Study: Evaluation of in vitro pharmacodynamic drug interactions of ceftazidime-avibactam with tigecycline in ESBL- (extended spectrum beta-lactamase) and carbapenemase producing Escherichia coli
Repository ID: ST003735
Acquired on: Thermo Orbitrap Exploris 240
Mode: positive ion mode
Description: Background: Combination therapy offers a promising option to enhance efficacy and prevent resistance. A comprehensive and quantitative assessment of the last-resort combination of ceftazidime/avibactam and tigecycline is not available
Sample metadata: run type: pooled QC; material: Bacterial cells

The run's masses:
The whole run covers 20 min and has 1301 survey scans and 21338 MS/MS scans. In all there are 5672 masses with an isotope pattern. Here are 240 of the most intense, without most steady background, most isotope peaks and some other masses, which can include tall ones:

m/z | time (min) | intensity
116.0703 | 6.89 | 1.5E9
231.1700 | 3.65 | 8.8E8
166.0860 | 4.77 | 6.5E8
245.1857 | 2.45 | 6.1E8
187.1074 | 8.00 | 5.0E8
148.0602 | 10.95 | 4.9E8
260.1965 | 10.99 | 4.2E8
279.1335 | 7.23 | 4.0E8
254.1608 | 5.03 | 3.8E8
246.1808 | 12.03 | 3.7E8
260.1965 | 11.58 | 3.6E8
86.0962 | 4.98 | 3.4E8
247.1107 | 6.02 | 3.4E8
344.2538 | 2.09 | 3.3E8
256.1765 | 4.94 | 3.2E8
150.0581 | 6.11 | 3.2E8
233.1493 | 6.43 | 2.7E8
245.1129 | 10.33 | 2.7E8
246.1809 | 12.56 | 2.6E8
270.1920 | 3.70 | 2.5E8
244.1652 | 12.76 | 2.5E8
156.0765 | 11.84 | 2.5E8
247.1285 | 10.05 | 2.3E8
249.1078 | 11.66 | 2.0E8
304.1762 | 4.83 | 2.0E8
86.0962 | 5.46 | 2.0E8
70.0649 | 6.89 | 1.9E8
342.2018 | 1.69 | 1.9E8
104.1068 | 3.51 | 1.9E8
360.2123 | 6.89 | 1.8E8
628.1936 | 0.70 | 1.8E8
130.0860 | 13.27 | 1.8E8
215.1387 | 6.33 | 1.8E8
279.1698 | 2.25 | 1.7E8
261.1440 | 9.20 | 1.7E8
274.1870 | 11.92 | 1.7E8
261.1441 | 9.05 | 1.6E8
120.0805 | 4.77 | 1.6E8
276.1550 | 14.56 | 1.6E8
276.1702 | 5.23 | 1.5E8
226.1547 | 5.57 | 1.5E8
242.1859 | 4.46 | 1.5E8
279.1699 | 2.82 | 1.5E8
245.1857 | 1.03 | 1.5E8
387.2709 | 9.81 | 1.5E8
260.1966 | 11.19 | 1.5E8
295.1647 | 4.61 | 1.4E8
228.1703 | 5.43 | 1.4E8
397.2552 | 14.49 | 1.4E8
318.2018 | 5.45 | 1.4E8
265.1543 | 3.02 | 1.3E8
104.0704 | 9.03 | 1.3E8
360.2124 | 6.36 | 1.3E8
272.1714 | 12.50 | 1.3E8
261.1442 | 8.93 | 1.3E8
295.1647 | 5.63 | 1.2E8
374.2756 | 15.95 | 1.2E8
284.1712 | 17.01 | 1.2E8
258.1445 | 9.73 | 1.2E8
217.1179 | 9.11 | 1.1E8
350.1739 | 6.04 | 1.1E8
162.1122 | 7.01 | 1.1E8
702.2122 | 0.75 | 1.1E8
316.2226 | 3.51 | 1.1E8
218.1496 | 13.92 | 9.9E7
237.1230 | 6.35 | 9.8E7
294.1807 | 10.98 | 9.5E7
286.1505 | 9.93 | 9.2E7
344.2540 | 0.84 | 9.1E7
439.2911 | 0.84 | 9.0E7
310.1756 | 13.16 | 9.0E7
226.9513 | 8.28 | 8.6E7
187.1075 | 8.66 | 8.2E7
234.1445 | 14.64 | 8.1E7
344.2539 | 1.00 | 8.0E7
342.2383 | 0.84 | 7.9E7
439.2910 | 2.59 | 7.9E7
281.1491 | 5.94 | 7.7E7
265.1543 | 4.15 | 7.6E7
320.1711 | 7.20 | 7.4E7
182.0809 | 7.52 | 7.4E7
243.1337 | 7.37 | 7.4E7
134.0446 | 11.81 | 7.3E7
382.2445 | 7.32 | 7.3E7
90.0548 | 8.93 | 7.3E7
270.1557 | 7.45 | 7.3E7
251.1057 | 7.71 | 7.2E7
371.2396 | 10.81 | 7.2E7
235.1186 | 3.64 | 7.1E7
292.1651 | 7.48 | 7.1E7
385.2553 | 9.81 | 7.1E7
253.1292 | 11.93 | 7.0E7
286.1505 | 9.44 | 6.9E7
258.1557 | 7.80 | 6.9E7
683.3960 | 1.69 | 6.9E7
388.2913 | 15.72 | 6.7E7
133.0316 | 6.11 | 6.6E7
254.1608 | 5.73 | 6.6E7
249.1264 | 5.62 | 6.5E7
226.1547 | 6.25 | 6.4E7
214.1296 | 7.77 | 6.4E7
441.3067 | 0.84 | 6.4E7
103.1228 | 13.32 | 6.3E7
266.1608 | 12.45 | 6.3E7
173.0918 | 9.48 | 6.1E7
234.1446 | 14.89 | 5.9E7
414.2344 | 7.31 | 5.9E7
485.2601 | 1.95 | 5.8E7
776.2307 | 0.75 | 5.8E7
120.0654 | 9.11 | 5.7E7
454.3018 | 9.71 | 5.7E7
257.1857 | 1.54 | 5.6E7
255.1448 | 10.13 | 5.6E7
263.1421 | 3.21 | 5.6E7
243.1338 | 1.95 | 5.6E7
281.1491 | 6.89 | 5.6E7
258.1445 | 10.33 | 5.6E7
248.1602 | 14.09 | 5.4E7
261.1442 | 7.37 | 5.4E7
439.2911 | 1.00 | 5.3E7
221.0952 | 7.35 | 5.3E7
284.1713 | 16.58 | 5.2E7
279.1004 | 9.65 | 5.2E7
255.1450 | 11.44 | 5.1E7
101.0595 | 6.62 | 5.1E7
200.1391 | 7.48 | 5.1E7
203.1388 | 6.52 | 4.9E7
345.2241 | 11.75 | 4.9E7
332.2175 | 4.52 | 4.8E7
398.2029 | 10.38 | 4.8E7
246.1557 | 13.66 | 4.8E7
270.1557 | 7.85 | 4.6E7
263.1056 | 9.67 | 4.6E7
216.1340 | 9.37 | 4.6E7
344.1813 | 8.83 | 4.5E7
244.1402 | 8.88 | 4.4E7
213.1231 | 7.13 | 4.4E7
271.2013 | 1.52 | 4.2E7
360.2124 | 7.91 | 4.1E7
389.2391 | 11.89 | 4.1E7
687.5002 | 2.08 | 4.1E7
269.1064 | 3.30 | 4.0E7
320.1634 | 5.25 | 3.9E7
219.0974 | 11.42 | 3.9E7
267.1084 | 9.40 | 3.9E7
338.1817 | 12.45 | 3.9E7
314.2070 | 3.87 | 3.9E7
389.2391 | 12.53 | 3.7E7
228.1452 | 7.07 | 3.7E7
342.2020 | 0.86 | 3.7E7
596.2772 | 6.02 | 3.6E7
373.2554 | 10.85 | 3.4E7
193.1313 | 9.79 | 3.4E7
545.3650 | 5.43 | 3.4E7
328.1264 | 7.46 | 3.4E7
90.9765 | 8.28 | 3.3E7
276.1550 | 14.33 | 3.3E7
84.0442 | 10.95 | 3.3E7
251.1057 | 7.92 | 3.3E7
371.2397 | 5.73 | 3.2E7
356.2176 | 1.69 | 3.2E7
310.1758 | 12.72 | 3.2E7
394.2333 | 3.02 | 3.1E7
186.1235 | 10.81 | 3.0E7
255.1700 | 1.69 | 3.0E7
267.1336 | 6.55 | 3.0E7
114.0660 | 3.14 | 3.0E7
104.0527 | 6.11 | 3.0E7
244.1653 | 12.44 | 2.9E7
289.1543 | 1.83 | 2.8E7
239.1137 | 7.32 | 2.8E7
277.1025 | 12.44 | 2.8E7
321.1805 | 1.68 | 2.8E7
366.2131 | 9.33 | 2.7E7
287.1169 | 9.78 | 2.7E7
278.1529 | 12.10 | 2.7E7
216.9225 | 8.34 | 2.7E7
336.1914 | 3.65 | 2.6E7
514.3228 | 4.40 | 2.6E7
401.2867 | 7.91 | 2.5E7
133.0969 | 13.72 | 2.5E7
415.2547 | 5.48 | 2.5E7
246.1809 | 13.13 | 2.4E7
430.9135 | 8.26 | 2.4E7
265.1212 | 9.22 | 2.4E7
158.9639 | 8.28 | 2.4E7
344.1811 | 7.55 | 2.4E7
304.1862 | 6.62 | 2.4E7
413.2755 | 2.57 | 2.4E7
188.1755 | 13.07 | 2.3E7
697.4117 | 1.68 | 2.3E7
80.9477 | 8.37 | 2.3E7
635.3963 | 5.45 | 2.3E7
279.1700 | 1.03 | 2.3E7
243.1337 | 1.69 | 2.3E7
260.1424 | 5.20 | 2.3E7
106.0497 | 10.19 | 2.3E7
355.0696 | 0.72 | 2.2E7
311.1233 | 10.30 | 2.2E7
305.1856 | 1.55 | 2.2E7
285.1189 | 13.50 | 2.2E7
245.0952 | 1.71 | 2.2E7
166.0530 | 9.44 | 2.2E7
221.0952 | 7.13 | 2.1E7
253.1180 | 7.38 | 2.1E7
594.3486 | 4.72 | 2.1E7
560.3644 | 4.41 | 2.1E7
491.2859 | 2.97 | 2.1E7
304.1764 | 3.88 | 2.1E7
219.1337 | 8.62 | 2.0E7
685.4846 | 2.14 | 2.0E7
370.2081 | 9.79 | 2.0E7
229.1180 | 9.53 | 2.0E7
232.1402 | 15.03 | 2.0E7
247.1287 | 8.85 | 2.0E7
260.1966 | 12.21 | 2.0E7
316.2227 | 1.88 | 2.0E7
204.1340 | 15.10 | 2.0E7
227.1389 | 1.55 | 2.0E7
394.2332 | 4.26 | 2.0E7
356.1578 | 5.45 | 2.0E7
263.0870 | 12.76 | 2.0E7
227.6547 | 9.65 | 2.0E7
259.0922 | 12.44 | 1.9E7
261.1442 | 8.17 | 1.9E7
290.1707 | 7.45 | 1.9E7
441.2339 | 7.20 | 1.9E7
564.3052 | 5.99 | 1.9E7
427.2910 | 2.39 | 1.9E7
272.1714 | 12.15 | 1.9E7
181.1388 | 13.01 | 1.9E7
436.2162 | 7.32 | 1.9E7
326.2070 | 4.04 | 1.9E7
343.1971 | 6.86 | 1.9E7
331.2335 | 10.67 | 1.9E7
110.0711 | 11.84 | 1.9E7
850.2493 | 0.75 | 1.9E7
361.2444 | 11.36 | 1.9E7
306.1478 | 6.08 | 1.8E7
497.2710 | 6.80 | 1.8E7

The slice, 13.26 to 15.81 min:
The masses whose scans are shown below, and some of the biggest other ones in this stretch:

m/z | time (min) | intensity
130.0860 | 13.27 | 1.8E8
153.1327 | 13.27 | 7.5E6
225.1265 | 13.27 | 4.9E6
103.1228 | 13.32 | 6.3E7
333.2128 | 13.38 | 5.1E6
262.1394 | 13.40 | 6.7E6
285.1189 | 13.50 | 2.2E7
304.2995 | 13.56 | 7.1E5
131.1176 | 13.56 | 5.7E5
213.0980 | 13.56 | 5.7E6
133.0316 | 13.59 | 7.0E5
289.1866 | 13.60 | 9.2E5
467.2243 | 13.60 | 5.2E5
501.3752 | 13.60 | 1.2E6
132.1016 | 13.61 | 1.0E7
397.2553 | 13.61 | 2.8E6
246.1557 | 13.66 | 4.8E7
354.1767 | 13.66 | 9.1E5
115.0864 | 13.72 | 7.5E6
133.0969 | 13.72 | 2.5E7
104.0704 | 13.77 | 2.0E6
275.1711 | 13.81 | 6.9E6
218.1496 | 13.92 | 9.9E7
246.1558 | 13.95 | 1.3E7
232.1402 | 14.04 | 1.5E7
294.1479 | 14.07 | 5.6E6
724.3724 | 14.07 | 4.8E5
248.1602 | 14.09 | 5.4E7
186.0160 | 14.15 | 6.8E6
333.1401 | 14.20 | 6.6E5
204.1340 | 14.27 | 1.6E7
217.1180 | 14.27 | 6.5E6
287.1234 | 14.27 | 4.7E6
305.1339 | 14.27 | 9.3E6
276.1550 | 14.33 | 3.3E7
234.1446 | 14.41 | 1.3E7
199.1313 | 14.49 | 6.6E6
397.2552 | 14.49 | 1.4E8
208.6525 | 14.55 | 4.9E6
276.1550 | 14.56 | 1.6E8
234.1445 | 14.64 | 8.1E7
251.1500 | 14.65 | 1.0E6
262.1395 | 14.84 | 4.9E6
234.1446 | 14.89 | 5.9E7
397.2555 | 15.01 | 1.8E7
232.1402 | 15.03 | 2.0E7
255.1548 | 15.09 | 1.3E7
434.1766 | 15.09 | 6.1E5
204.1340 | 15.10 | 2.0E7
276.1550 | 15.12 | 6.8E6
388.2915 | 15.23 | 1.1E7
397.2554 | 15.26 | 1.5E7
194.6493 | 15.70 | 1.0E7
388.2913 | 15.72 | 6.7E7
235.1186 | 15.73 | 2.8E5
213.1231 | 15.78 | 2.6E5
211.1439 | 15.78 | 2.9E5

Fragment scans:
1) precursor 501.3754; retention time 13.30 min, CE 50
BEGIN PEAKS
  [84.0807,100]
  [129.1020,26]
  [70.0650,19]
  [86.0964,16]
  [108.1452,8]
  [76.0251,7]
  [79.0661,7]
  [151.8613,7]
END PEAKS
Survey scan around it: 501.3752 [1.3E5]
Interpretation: The ion is C24H49N6O5+. Confidence 0.99.
Peaks:
129.1020 C6H13N2O+
86.0964 C5H12N+
84.0807 C5H10N+
70.0650 C4H8N+

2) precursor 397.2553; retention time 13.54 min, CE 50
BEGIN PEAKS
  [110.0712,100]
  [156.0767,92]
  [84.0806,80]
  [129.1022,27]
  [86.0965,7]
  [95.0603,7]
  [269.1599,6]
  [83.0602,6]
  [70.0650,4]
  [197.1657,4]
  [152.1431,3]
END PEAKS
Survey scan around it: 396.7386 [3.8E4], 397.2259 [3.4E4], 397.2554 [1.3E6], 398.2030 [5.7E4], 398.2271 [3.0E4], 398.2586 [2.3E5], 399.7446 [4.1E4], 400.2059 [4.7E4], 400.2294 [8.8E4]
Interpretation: [M+H]+ of C18H32N6O4; a weak lead is CC(C)CC(NC(=O)C(Cc1cnc[nH]1)NC(=O)C(N)CCCCN)C(=O)O or something close to it. Confidence 0.52. Likely class: Polypeptides.
Peaks:
269.1599 C12H21N4O3+ (C6H12N2O lost)
156.0767 C6H10N3O2+
129.1022 C6H13N2O+
110.0712 C5H8N3+
95.0603 C5H7N2+
86.0965 C5H12N+
84.0806 C5H10N+
83.0602 C4H7N2+
70.0650 C4H8N+

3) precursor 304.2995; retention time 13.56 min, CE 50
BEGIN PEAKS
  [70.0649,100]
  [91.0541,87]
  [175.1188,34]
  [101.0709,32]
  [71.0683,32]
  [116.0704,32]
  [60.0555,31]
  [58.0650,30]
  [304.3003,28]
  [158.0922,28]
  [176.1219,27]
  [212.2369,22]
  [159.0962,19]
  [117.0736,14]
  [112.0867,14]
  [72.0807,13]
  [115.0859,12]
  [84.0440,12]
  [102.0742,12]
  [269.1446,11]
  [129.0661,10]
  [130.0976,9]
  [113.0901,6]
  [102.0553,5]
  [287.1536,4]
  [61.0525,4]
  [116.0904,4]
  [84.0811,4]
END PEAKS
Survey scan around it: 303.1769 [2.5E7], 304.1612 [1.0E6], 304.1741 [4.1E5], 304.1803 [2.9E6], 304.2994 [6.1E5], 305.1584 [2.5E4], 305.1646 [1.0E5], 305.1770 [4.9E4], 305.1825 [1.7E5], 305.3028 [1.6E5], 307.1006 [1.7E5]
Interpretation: [M]+ of C21H38N; probably Benzododecinium, CCCCCCCCCCCC[N+](C)(C)Cc1ccccc1 or a near isomer. Some main peaks are unassigned, so the spectrum may be mixed. The spectrum may be mixed.

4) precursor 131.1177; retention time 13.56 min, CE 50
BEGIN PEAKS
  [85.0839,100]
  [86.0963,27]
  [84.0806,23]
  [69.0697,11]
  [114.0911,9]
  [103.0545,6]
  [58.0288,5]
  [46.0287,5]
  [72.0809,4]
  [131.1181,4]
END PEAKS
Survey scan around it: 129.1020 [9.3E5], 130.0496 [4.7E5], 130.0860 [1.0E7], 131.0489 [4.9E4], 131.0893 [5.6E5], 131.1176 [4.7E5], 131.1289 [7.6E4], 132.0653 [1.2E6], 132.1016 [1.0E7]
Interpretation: The ion is C6H15N2O+. Some main peaks are unassigned, so the spectrum may be mixed. The spectrum may be mixed.

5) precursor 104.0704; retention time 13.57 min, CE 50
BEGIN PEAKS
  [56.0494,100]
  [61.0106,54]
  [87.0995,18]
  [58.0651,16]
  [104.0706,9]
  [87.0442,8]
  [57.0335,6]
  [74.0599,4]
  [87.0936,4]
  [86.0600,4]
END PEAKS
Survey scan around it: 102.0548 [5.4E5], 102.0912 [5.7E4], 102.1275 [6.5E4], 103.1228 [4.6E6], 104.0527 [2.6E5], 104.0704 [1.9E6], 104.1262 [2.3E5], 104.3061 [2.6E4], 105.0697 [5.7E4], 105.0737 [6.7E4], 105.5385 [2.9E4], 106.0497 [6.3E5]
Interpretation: C4H10NO2+; most likely C4H9NO2 as [M+H]+. No structure assigned. Confidence 0.86.
Structure candidates for C4H9NO2 [M+H]+, most likely first:
(3-aminooxetan-3-yl)methanol, NC1(CO)COC1 11%
none of these 89%
Peaks:
104.0706 C4H10NO2+ precursor
87.0442 C4H7O2+ (NH3 lost)
74.0599 C3H8NO+ (CH2O lost)
58.0651 C3H8N+ (CH2O2 lost)
57.0335 C3H5O+ (CH5NO lost)
56.0494 C3H6N+ (CH4O2 lost)

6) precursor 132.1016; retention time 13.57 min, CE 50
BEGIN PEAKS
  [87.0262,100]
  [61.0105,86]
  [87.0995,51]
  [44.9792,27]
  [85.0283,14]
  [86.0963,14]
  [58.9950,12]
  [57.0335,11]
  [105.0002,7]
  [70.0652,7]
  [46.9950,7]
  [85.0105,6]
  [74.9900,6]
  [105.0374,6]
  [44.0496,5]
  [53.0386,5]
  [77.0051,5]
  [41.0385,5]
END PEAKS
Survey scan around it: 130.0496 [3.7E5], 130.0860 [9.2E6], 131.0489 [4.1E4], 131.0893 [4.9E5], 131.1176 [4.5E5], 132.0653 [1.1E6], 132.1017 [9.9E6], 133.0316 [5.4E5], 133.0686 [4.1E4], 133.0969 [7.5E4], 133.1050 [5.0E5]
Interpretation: C6H14NO2+; most likely C6H13NO2 as [M+H]+. No structure assigned. Some main peaks are unassigned, so the spectrum may be mixed.

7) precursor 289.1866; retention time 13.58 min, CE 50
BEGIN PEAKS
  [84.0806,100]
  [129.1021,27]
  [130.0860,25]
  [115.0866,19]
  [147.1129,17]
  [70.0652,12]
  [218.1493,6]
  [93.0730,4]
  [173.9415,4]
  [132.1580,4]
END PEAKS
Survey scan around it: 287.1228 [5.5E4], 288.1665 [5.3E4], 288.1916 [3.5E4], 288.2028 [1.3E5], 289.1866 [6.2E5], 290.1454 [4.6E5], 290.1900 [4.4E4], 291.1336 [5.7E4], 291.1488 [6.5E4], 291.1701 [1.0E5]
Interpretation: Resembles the [M+H]+ spectrum of alanylprolyllysine (CC(N)C(=O)N1CCCC1C(=O)NC(CCCCN)C(=O)O, m/z 315.2027); the precursor differs by -C2H2. (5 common, 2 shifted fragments) Likely C12H24N4O4, observed as [M+H]+. The scaffold is a hypothesis.
Peaks:
218.1493 C9H20N3O3+ (C3H5NO lost)
147.1129 C6H15N2O2+ (C6H10N2O2 lost)
130.0860 C6H12NO2+ (C6H13N3O2 lost)
129.1021 C6H13N2O+ (C6H12N2O3 lost)
115.0866 C5H11N2O+ (C7H14N2O3 lost)
84.0806 C5H10N+
70.0652 C4H8N+

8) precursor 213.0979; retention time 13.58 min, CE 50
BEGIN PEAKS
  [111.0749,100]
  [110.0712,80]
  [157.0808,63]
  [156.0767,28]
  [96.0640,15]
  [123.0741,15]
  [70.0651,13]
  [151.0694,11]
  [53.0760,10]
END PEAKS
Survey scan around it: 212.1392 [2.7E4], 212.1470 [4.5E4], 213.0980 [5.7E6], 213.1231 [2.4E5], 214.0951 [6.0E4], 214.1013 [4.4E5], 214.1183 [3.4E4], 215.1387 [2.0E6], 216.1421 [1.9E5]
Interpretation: Best ion formula, uncertain: C8H13N4O3+. Some main peaks are unassigned, so the spectrum may be mixed.

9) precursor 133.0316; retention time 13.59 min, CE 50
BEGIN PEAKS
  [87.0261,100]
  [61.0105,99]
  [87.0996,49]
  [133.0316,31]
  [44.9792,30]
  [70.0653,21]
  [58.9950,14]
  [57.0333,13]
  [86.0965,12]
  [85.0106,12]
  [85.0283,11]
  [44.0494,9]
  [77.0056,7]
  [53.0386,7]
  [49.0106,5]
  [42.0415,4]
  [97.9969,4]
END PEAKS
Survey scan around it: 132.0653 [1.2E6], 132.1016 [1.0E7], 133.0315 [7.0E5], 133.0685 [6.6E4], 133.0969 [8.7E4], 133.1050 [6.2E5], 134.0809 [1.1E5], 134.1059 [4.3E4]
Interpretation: Mass differences fit CH2O2 to 87.0261. Low-mass fragments fit 85.0283 C4H5O2+, 57.0333 C3H5O+, 53.0386 C4H5+. The spectrum may be mixed.

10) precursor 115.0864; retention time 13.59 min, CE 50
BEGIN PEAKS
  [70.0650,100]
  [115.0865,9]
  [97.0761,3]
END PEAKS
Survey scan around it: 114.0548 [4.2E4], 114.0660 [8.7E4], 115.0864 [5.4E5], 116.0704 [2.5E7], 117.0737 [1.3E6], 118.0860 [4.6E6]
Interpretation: The ion is C5H11N2O+. Confidence 1.00. Likely class: Carboxylic acids and derivatives.
Peaks:
115.0865 C5H11N2O+ precursor
70.0650 C4H8N+ (CH3NO lost)

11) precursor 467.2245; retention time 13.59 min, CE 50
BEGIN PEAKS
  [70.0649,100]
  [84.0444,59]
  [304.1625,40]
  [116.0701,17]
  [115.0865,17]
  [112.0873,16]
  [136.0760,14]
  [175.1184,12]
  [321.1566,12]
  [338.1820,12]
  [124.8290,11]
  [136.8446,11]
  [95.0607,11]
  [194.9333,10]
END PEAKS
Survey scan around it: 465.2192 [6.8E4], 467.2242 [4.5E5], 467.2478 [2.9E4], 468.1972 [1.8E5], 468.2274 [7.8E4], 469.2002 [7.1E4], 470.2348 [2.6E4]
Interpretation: [M+H]+ of C20H30N6O7; a weak lead is Arg-Glu-Tyr, NC(N)=NCCCC(N)C(=O)NC(CCC(=O)O)C(=O)NC(Cc1ccc(O)cc1)C(=O)O or something close to it. Confidence 0.52. Likely class: Polypeptides.
Structure candidates for C20H30N6O7 [M+H]+, most likely first:
Arg-Glu-Tyr, NC(N)=NCCCC(N)C(=O)NC(CCC(=O)O)C(=O)NC(Cc1ccc(O)cc1)C(=O)O 23%
Glu-Arg-Tyr, NC(N)=NCCCC(NC(=O)C(N)CCC(=O)O)C(=O)NC(Cc1ccc(O)cc1)C(=O)O 3%
none of these 74%
Peaks:
338.1820 C15H24N5O4+ (C5H7NO3 lost)
321.1566 C17H23NO5+•
175.1184 C6H15N4O2+
136.0760 C8H10NO+
116.0701 C5H10NO2+
115.0865 C5H11N2O+
112.0873 C5H10N3+
95.0607 C5H7N2+
84.0444 C4H6NO+
70.0649 C4H8N+

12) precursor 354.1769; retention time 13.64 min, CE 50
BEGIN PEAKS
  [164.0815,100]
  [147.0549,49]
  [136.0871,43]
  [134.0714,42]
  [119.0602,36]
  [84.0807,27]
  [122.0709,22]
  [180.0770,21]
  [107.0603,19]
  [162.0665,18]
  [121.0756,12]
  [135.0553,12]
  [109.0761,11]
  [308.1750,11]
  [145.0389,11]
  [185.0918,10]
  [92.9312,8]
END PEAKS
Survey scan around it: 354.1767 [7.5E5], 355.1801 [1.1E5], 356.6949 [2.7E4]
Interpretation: C15H24N5O5+; most likely C15H23N5O5 as [M+H]+. No structure assigned. Confidence 0.76.
Peaks:
185.0918 C8H13N2O3+ (C7H11N3O2 lost)
180.0770 C8H10N3O2+ (C7H14N2O3 lost)
164.0815 C8H10N3O+ (C7H14N2O4 lost)
162.0665 C8H8N3O+ (C7H16N2O4 lost)
147.0549 C8H7N2O+
145.0389 C8H5N2O+
136.0871 C7H10N3+
135.0553 C7H7N2O+
134.0714 C7H8N3+
122.0709 C6H8N3+
121.0756 C7H9N2+
119.0602 C7H7N2+
109.0761 C6H9N2+
107.0603 C6H7N2+
84.0807 C5H10N+

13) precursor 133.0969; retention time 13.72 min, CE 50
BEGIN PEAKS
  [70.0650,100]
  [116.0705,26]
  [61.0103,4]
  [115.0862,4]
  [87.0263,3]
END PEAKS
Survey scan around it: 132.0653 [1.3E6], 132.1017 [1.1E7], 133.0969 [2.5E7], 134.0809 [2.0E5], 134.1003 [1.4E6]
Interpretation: Likely Ornithine, NCCCC(N)C(=O)O (C5H12N2O2, [M+H]+). Confidence 0.83.
Structure candidates for C5H12N2O2 [M+H]+, most likely first:
Ornithine, NCCCC(N)C(=O)O 83%
none of these 17%
Peaks:
116.0705 C5H10NO2+ (NH3 lost)
70.0650 C4H8N+ (CH5NO2 lost)

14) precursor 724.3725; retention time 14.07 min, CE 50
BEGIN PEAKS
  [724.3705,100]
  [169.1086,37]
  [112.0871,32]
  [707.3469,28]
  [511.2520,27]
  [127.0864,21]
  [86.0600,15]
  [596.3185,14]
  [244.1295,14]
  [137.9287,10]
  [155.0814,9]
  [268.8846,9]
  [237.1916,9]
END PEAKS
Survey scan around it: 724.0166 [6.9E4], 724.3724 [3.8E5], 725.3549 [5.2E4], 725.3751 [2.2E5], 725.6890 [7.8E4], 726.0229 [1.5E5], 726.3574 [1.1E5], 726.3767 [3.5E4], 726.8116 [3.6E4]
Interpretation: C32H55N5NaO12+ fits the precursor's mass; [M+Na]+ of C32H55N5O12. Structure not assigned.
Peaks:
724.3705 C32H55N5NaO12+ precursor
707.3469 C32H52N4NaO12+ (NH3 lost)
244.1295 C10H18N3O4+
237.1916 C9H25N4O3+
169.1086 C7H13N4O+
155.0814 C7H11N2O2+
127.0864 C6H11N2O+
112.0871 C5H10N3+
86.0600 C4H8NO+

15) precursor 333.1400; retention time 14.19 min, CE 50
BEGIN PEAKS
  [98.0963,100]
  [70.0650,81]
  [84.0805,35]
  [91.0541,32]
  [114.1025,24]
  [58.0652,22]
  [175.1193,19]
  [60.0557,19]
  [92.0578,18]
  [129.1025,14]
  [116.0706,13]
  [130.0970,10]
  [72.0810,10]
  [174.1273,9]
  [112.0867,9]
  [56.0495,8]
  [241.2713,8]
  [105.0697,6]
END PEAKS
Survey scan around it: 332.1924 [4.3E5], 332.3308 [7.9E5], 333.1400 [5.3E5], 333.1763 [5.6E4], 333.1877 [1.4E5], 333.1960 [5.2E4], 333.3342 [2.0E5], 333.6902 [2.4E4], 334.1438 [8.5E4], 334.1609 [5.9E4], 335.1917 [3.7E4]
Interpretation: Formula C12H20N4O7 ([M+H]+), rings plus double bonds: 5. No structure assigned.
Peaks:
175.1193 C6H15N4O2+ (C6H6O5 lost)
130.0970 C5H12N3O+
129.1025 C6H13N2O+
116.0706 C5H10NO2+
114.1025 C5H12N3+
112.0867 C5H10N3+
105.0697 C8H9+
98.0963 C6H12N+
91.0541 C7H7+
84.0805 C5H10N+
72.0810 C4H10N+
70.0650 C4H8N+
58.0652 C3H8N+
56.0495 C3H6N+

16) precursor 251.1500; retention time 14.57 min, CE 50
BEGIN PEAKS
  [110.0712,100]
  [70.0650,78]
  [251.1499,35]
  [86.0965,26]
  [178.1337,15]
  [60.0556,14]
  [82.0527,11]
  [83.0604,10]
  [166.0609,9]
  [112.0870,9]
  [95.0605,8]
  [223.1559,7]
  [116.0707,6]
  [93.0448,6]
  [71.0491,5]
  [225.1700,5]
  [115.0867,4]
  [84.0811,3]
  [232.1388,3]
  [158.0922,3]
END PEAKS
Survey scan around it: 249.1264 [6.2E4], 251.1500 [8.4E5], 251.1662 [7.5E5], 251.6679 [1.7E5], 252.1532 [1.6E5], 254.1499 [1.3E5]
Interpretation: Level 3: related to the [M+H]+ ion of Cyclo(his-pro), O=C1NC(Cc2cnc[nH]2)C(=O)N2CCCC12, with +CH4 (+16.0313 Da). 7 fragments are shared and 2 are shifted. Formula C12H18N4O2, [M+H]+. The formula is firmer than the structure.
Peaks:
251.1499 C12H19N4O2+ precursor
223.1559 C11H19N4O+ (CO lost)
178.1337 C10H16N3+ (C2H3NO2 lost)
166.0609 C7H8N3O2+ (C5H11N lost)
110.0712 C5H8N3+ (C7H11NO2 lost)
95.0605 C5H7N2+ (C7H12N2O2 lost)
93.0448 C5H5N2+ (C7H14N2O2 lost)
86.0965 C5H12N+ (C7H7N3O2 lost)
83.0604 C4H7N2+ (C8H12N2O2 lost)
70.0650 C4H8N+ (C8H11N3O2 lost)

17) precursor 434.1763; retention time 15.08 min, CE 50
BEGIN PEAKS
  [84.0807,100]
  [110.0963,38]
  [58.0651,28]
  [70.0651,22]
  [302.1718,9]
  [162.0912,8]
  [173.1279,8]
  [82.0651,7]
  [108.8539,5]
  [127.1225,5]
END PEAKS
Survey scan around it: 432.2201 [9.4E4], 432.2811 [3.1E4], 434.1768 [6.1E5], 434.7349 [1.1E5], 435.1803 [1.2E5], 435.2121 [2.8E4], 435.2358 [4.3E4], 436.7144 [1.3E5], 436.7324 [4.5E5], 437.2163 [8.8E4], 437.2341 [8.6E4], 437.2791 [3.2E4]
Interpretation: Best formula C17H27N3O10 as [M+H]+; not identified further.
Peaks:
173.1279 C8H17N2O2+
162.0912 C10H12NO+
127.1225 C7H15N2+
110.0963 C7H12N+
84.0807 C5H10N+
82.0651 C5H8N+
70.0651 C4H8N+
58.0651 C3H8N+

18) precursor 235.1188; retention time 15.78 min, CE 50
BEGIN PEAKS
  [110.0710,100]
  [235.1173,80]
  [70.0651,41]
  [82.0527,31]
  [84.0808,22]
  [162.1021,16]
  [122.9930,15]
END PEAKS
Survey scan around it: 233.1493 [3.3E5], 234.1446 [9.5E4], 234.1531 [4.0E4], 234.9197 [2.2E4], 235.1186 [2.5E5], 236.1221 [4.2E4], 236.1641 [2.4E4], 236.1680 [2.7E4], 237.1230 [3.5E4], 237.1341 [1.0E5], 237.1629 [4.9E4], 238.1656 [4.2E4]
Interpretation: The ion is C11H15N4O2+. Confidence 1.00.
Peaks:
235.1173 C11H15N4O2+ precursor
162.1021 C9H12N3+ (C2H3NO2 lost)
110.0710 C5H8N3+ (C6H7NO2 lost)
84.0808 C5H10N+ (C6H5N3O2 lost)
70.0651 C4H8N+ (C7H7N3O2 lost)

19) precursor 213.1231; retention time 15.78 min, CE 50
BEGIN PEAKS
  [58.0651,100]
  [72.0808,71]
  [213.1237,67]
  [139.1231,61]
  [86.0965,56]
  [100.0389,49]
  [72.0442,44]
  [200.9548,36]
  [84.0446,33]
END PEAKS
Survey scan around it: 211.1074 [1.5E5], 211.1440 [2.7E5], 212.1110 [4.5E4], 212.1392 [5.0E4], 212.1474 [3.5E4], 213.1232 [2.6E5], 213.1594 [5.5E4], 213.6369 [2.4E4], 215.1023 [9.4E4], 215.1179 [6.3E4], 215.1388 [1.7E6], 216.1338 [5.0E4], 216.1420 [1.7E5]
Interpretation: Best ion formula, uncertain: C10H17N2O3+. May be an in-source fragment. Confidence 0.80.
Peaks:
213.1237 C10H17N2O3+ precursor
139.1231 C8H15N2+ (C2H2O3 lost)
100.0389 C4H6NO2+ (C6H11NO lost)
86.0965 C5H12N+ (C5H5NO3 lost)
84.0446 C4H6NO+ (C6H11NO2 lost)
72.0808 C4H10N+ (C6H7NO3 lost)
72.0442 C3H6NO+ (C7H11NO2 lost)
58.0651 C3H8N+ (C7H9NO3 lost)

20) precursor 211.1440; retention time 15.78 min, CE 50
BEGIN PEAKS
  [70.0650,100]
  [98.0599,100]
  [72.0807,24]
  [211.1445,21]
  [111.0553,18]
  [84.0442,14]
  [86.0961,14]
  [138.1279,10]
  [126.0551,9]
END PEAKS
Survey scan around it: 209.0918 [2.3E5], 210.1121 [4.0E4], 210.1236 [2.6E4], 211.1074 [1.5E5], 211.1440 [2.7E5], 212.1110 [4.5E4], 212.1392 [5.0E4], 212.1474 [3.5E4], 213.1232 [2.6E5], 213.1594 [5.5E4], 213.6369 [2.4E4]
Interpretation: The ion is C11H19N2O2+. Confidence 1.00.
Peaks:
211.1445 C11H19N2O2+ precursor
138.1279 C9H16N+ (C2H3NO2 lost)
126.0551 C6H8NO2+ (C5H11N lost)
111.0553 C5H7N2O+ (C6H12O lost)
98.0599 C5H8NO+ (C6H11NO lost)
86.0961 C5H12N+ (C6H7NO2 lost)
84.0442 C4H6NO+ (C7H13NO lost)
72.0807 C4H10N+ (C7H9NO2 lost)
70.0650 C4H8N+ (C7H11NO2 lost)

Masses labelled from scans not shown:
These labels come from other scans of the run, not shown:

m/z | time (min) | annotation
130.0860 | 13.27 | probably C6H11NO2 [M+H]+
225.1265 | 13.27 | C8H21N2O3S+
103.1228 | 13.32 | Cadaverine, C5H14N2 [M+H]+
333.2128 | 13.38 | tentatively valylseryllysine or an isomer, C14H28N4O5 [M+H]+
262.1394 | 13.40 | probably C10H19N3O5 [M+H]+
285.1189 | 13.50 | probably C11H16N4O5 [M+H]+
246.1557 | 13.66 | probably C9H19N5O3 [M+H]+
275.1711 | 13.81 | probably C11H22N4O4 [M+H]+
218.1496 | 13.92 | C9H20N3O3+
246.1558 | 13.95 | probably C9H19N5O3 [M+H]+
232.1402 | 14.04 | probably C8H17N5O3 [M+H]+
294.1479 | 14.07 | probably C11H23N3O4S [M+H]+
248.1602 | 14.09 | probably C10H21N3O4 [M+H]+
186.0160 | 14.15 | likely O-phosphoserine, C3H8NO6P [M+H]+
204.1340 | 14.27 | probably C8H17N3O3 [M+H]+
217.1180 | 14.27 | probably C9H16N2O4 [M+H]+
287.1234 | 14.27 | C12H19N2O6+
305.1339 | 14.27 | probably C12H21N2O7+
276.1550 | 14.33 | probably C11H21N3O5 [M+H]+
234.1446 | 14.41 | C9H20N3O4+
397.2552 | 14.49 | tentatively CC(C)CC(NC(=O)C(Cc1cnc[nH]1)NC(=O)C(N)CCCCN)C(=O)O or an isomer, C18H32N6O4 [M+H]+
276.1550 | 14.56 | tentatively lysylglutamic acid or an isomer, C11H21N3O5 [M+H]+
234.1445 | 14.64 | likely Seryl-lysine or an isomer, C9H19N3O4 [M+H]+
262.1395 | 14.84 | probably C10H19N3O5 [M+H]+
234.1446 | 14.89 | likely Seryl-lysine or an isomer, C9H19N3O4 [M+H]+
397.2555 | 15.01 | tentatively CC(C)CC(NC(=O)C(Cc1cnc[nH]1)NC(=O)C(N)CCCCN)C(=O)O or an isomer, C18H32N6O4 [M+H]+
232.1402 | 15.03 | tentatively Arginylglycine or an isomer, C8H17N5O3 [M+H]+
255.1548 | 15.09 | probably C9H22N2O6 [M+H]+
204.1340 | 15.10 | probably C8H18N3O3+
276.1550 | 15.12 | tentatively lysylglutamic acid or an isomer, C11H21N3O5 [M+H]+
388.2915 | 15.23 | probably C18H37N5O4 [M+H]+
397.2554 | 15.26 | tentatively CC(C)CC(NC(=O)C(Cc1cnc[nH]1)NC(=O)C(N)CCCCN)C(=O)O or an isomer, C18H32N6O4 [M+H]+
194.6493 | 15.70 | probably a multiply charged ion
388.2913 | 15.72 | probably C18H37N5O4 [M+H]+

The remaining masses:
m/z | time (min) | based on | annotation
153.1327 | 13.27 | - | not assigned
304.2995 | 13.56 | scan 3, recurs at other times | likely Benzododecinium or an isomer, C21H38N [M]+ (the spectrum may be mixed), usually a lab contaminant (perhaps background, or a peak's tail)
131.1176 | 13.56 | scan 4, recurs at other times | probably C6H15N2O+ (the spectrum may be mixed) (perhaps background, or a peak's tail)
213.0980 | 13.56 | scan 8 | tentatively C8H13N4O3+ (the spectrum may be mixed)
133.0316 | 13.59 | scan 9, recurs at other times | not assigned (perhaps background, or a peak's tail)
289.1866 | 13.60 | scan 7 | probably C12H24N4O4 [M+H]+
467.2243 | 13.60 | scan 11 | tentatively Arg-Glu-Tyr or an isomer, C20H30N6O7 [M+H]+
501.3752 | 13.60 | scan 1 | C24H49N6O5+
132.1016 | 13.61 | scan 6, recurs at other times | probably C6H13NO2 [M+H]+ (the spectrum may be mixed) (perhaps background, or a peak's tail)
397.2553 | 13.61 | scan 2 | tentatively CC(C)CC(NC(=O)C(Cc1cnc[nH]1)NC(=O)C(N)CCCCN)C(=O)O or an isomer, C18H32N6O4 [M+H]+
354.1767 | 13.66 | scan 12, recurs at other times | probably C15H23N5O5 [M+H]+ (perhaps background, or a peak's tail)
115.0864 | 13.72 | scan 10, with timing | probably [M+H-H2O]+ of the molecule that gives 133.0969 (likely Ornithine)
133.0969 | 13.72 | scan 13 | likely Ornithine, C5H12N2O2 [M+H]+
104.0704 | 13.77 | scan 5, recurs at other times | probably C4H9NO2 [M+H]+ (perhaps background, or a peak's tail)
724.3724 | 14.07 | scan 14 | probably C32H55N5O12 [M+Na]+
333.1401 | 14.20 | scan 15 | probably C12H20N4O7 [M+H]+
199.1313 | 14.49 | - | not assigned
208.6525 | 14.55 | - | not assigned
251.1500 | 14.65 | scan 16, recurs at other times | probably C12H18N4O2 [M+H]+ (perhaps background, or a peak's tail)
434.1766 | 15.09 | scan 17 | probably C17H27N3O10 [M+H]+
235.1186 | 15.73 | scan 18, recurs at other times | C11H15N4O2+ (perhaps background, or a peak's tail)
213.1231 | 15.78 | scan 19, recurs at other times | tentatively C10H17N2O3+ (perhaps background, or a peak's tail)
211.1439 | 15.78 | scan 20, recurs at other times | C11H19N2O2+ (perhaps background, or a peak's tail)

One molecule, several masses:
- At 13.72 min, 2 masses probably come from one molecule, likely Ornithine (C5H12N2O2): 133.0969 [M+H]+ and 115.0864 [M+H-H2O]+.